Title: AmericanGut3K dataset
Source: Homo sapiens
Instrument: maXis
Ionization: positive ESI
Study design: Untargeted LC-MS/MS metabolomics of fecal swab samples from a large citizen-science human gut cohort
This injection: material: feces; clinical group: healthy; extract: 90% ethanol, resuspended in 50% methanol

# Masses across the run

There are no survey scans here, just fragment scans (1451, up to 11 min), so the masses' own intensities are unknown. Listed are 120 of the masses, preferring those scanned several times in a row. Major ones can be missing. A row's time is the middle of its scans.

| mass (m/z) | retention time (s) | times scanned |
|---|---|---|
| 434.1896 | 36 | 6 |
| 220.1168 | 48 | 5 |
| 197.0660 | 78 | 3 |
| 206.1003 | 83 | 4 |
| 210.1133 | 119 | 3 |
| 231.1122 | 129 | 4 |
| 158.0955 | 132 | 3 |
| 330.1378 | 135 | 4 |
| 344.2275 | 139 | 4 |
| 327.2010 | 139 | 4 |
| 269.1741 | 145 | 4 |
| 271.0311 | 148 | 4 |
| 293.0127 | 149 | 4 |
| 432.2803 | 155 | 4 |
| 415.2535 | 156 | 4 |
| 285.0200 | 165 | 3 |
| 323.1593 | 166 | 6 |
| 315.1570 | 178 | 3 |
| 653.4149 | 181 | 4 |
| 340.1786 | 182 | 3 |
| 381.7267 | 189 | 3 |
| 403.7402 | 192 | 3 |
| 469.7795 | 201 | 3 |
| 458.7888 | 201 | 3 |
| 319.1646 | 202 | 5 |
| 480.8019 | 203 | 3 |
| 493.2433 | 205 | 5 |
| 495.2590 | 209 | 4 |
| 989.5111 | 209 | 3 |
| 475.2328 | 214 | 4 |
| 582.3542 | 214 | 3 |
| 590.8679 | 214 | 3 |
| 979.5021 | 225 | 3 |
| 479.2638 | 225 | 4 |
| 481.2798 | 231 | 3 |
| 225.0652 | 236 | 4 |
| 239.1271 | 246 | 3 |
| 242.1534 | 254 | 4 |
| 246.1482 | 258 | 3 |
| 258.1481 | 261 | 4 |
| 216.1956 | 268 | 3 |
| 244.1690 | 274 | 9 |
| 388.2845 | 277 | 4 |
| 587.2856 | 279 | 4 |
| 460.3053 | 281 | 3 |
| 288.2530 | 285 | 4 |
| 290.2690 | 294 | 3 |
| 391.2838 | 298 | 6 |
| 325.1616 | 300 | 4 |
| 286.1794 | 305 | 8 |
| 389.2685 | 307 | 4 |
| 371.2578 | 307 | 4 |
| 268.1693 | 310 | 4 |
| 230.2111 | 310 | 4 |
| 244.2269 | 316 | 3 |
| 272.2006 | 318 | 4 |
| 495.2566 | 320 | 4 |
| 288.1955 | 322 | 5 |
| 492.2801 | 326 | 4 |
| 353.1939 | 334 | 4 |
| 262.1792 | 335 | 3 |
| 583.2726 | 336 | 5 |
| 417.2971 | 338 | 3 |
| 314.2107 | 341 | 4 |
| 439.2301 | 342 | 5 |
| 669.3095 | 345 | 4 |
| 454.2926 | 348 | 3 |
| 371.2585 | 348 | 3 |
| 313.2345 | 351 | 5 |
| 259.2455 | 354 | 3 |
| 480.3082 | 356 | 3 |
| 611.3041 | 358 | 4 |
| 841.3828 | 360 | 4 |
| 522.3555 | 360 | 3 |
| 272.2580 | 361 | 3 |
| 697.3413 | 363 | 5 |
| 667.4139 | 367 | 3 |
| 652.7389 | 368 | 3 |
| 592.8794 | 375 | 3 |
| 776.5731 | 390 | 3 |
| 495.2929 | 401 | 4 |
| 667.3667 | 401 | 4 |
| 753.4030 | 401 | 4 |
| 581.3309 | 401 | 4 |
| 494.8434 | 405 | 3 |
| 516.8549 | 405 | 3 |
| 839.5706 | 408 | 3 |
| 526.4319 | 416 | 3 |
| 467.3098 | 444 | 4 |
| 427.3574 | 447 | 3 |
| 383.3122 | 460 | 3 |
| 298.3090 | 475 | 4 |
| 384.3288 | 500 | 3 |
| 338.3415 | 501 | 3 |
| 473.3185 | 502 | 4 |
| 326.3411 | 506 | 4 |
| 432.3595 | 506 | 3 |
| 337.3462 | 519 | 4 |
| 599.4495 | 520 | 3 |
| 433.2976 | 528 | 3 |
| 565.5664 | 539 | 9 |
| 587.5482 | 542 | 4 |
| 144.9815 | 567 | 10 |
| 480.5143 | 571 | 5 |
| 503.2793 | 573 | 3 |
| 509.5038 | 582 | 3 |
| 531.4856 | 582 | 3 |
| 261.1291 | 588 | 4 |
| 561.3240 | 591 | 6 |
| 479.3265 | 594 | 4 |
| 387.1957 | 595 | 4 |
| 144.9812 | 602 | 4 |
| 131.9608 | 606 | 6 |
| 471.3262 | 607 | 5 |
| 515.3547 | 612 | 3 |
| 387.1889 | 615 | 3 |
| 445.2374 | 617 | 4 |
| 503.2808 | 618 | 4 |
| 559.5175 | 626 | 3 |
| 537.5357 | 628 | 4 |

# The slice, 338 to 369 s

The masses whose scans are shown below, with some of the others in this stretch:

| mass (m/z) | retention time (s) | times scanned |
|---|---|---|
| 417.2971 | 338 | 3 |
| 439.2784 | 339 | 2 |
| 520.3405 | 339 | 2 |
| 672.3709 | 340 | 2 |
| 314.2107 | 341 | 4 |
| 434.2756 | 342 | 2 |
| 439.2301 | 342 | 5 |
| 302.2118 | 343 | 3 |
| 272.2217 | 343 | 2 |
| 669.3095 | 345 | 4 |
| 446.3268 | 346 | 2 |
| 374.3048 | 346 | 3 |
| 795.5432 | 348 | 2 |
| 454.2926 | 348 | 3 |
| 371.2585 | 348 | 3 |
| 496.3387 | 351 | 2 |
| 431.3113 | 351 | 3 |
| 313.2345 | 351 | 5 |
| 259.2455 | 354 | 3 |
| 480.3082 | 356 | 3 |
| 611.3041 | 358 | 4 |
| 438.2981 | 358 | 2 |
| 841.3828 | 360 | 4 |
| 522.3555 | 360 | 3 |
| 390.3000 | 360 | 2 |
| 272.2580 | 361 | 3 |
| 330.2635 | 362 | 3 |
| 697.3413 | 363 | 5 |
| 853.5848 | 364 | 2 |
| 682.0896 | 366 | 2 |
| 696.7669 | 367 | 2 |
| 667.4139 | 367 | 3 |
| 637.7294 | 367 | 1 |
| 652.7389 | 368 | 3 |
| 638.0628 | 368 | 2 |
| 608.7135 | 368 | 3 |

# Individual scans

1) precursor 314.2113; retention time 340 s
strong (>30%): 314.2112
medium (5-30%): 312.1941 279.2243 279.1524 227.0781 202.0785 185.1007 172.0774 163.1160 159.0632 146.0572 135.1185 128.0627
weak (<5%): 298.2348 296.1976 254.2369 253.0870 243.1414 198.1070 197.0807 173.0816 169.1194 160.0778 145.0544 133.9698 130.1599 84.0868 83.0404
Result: C20H28NO2+; most likely C20H27NO2 as [M+H]+. No structure assigned.

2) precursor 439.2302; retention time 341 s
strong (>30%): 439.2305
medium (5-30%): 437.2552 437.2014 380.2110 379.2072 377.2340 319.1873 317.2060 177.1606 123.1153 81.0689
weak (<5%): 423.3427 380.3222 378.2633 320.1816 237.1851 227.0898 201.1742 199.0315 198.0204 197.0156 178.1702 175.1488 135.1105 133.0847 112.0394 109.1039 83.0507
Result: Ion formula probably C21H36NaO8+.

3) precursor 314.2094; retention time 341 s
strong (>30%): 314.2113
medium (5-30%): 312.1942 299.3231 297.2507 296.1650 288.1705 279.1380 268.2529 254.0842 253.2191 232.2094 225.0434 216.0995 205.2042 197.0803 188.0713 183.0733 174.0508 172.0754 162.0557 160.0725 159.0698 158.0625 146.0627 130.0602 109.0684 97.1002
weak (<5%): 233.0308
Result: Ion formula probably C20H28NO2+. A better scan would help confirm this.

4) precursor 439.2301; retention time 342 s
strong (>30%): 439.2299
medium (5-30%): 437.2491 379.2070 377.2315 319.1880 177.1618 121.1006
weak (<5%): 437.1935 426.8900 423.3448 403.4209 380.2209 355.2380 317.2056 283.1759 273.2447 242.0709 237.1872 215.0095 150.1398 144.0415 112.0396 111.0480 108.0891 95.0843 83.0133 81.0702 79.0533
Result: The ion is C21H36NaO8+. A better scan would help confirm this.

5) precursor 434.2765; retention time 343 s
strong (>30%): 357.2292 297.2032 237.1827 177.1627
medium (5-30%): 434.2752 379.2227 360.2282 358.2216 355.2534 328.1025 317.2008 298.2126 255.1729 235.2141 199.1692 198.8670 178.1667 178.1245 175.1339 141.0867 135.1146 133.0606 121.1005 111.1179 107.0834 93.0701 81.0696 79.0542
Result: Ion formula probably C21H40NO8+. A better scan would help confirm this. (p = 0.79).
Peak formulas, by exact mass: 79.0542 = C6H7+; 81.0696 = C6H9+; 93.0701 = C7H9+; 121.1005 = C9H13+; 175.1339 = C12H17N+•; 177.1627 = C13H21+; 199.1692 = C12H23O2+; 237.1827 = C15H25O2+; 255.1729 = C18H23O+; 297.2032 = C17H29O4+; 358.2216 = C18H32NO6+ (loss of C3H8O2); 434.2752 = precursor

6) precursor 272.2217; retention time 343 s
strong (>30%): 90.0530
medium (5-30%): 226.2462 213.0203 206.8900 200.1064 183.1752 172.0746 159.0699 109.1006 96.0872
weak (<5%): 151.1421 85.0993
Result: The ion is C15H30NO3+. Some main peaks are unassigned, so the spectrum may be mixed.

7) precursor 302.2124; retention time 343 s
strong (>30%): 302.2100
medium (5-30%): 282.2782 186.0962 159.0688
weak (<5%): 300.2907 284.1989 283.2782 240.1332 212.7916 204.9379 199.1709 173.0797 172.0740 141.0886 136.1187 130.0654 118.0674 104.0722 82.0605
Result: Ion formula probably C19H28NO2+. A better scan would help confirm this.

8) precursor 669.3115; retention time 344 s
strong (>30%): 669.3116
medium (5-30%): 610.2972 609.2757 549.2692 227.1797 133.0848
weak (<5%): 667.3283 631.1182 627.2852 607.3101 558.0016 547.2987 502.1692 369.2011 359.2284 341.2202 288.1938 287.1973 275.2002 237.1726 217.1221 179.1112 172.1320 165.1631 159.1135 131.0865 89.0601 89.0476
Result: By mass alone: 165.1631 C12H21+, 89.0601 C4H9O2+. No formula scored well. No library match.

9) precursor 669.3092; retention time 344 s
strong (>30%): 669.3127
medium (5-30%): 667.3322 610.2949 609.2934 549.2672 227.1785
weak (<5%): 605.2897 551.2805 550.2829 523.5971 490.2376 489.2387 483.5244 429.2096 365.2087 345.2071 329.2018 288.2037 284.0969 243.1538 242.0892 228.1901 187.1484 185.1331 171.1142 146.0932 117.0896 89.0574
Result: Precursor loses CH2O2 + H2O to 605.2897. No formula scored well. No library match.

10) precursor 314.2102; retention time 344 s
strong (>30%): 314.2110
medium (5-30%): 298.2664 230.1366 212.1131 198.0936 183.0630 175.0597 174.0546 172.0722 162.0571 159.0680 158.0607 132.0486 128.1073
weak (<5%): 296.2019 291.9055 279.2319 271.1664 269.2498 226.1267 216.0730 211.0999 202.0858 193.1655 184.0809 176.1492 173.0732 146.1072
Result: Ion formula probably C20H28NO2+.

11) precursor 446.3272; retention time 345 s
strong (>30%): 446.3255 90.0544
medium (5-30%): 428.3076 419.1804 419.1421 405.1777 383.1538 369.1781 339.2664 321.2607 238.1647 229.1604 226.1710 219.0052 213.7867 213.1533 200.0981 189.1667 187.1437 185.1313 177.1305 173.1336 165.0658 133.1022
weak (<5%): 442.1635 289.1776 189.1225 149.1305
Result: Ion formula probably C27H44NO4+. (p = 0.57). Class: Steroids and steroid derivatives.
Peak formulas, by exact mass: 90.0544 = C3H8NO2+; 185.1313 = C14H17+; 289.1776 = C18H25O3+; 339.2664 = C24H35O+; 446.3255 = precursor

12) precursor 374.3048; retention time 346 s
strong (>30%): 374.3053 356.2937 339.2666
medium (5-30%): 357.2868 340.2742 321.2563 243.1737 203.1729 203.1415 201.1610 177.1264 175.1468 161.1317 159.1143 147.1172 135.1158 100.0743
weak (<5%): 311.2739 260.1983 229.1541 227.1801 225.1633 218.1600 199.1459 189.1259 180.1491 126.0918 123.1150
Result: The ion is C24H40NO2+. A better scan would help confirm this. (p = 0.95).
Possible structures (probability): CC(CCC(N)=O)C1CCC2C3CC=C4CC(O)CCC4(C)C3CCC12C as [M+H]+ (0.28); CC(CCC(=O)O)C1CCC2C3CCC4CC(N)CCC4(C)C3CC(O)C12C as [M+H-H2O]+ (0.12); other (0.60)
Peak formulas, by exact mass: 100.0743 = C5H10NO+; 135.1158 = C10H15+; 161.1317 = C12H17+; 175.1468 = C13H19+; 177.1264 = C12H17O+; 189.1259 = C13H17O+; 203.1415 = C14H19O+; 243.1737 = C17H23O+; 321.2563 = C24H33+ (loss of 2 H2O + NH3); 339.2666 = C24H35O+ (loss of H2O + NH3); 340.2742 = C24H36O+•; 356.2937 = C24H38NO+ (loss of H2O); 374.3053 = precursor

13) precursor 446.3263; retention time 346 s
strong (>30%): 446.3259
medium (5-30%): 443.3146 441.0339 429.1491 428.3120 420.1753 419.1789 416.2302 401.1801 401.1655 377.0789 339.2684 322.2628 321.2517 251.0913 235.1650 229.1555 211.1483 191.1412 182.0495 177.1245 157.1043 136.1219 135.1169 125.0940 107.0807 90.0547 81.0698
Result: Tentatively Ala-DCA, CC(NC(=O)CCC(C)C1CCC2C3CCC4CC(O)CCC4(C)C3CC(O)C12C)C(=O)O or a related isomer (C27H45NO5, [M+H-H2O]+).

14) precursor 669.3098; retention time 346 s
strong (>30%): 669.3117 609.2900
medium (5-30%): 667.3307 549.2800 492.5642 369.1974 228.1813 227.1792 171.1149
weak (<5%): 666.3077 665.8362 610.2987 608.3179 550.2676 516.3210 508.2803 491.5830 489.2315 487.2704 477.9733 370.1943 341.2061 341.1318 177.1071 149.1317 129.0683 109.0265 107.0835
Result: By mass alone: 149.1317 C11H17+. No formula scored well. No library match.

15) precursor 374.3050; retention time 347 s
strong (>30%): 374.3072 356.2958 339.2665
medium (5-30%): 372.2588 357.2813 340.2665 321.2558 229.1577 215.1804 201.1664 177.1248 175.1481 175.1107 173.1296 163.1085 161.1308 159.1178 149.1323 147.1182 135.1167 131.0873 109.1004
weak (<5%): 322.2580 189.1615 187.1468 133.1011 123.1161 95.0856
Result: Precursor loses H2O + NH3 to 339.2665. By mass alone: 149.1323 C11H17+, 135.1167 C10H15+, 133.1011 C10H13+, 123.1161 C9H15+, 109.1004 C8H13+, 95.0856 C7H11+. No formula scored well. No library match.

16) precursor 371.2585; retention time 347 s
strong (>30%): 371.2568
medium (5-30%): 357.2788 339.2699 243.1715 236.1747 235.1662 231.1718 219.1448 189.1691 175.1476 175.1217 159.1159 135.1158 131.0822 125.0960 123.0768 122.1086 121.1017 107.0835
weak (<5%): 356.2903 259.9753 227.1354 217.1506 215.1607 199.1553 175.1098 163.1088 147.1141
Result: Ion formula probably C24H35O3+.

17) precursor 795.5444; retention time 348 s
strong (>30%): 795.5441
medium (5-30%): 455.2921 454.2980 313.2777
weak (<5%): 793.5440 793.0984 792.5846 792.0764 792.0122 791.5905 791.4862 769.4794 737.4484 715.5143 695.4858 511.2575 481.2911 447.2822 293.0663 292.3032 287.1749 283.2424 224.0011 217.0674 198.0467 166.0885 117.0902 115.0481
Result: Ion formula probably C39H80NaO14+. Another ion of the same compound would help confirm this.

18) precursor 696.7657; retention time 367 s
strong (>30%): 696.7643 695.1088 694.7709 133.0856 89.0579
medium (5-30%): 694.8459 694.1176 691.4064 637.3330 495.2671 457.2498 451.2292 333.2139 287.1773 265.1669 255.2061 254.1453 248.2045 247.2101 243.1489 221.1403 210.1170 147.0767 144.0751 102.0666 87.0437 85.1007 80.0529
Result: By mass alone: 133.0856 C6H13O3+, 87.0437 C4H7O2+, 85.1007 C6H13+. Often a marker: 133.0856 (polyethylene glycol unit); isomers are possible. No formula scored well. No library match.

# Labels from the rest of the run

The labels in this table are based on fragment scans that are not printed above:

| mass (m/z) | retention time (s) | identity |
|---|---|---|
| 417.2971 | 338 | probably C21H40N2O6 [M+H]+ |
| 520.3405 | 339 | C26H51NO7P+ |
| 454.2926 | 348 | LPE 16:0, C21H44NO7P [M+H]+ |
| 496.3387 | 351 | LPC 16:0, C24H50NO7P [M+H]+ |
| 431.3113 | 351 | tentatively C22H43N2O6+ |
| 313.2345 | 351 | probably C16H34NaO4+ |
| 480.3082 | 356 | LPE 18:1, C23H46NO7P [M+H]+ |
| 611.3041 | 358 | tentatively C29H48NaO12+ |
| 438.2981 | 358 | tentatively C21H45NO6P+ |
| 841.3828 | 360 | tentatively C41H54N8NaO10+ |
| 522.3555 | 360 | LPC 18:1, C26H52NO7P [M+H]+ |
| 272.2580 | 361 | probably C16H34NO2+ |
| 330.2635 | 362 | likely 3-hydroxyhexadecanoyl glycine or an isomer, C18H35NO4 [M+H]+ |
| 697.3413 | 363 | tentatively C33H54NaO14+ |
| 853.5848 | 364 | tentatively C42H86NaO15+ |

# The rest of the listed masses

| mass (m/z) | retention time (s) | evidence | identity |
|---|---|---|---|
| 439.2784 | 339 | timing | probably [M+Na]+ of the molecule that gives 417.2971 (C21H40N2O6) |
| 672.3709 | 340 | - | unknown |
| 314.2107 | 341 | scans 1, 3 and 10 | probably C20H27NO2 [M+H]+ |
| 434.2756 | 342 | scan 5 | tentatively C21H40NO8+ |
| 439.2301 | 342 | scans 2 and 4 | tentatively C21H36NaO8+ |
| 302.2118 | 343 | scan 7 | tentatively C19H28NO2+ |
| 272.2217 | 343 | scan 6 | probably C15H30NO3+ (the spectrum may be mixed) |
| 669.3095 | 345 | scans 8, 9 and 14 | unknown |
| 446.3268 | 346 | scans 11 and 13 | tentatively Ala-DCA or an isomer, C27H45NO5 [M+H-H2O]+ |
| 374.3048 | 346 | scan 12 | probably C24H40NO2+ |
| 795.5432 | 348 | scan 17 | tentatively C39H80NaO14+ |
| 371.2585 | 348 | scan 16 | tentatively C24H35O3+ |
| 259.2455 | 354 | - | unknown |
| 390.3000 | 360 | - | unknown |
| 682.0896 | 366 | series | probably an ethoxylated polymer, in a series with steps of C2H4O |
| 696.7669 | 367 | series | probably an ethoxylated polymer, in a series with steps of C2H4O |
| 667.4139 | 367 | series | probably an ethoxylated polymer, in a series with steps of C2H4O |
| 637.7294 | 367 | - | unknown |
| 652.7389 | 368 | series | probably an ethoxylated polymer, in a series with steps of C2H4O |
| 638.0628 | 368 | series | probably an ethoxylated polymer, in a series with steps of C2H4O |
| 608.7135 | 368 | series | probably an ethoxylated polymer, in a series with steps of C2H4O |

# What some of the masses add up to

- At 338 s, 2 masses probably come from one molecule, C21H40N2O6: 417.2971 [M+H]+ and 439.2784 [M+Na]+.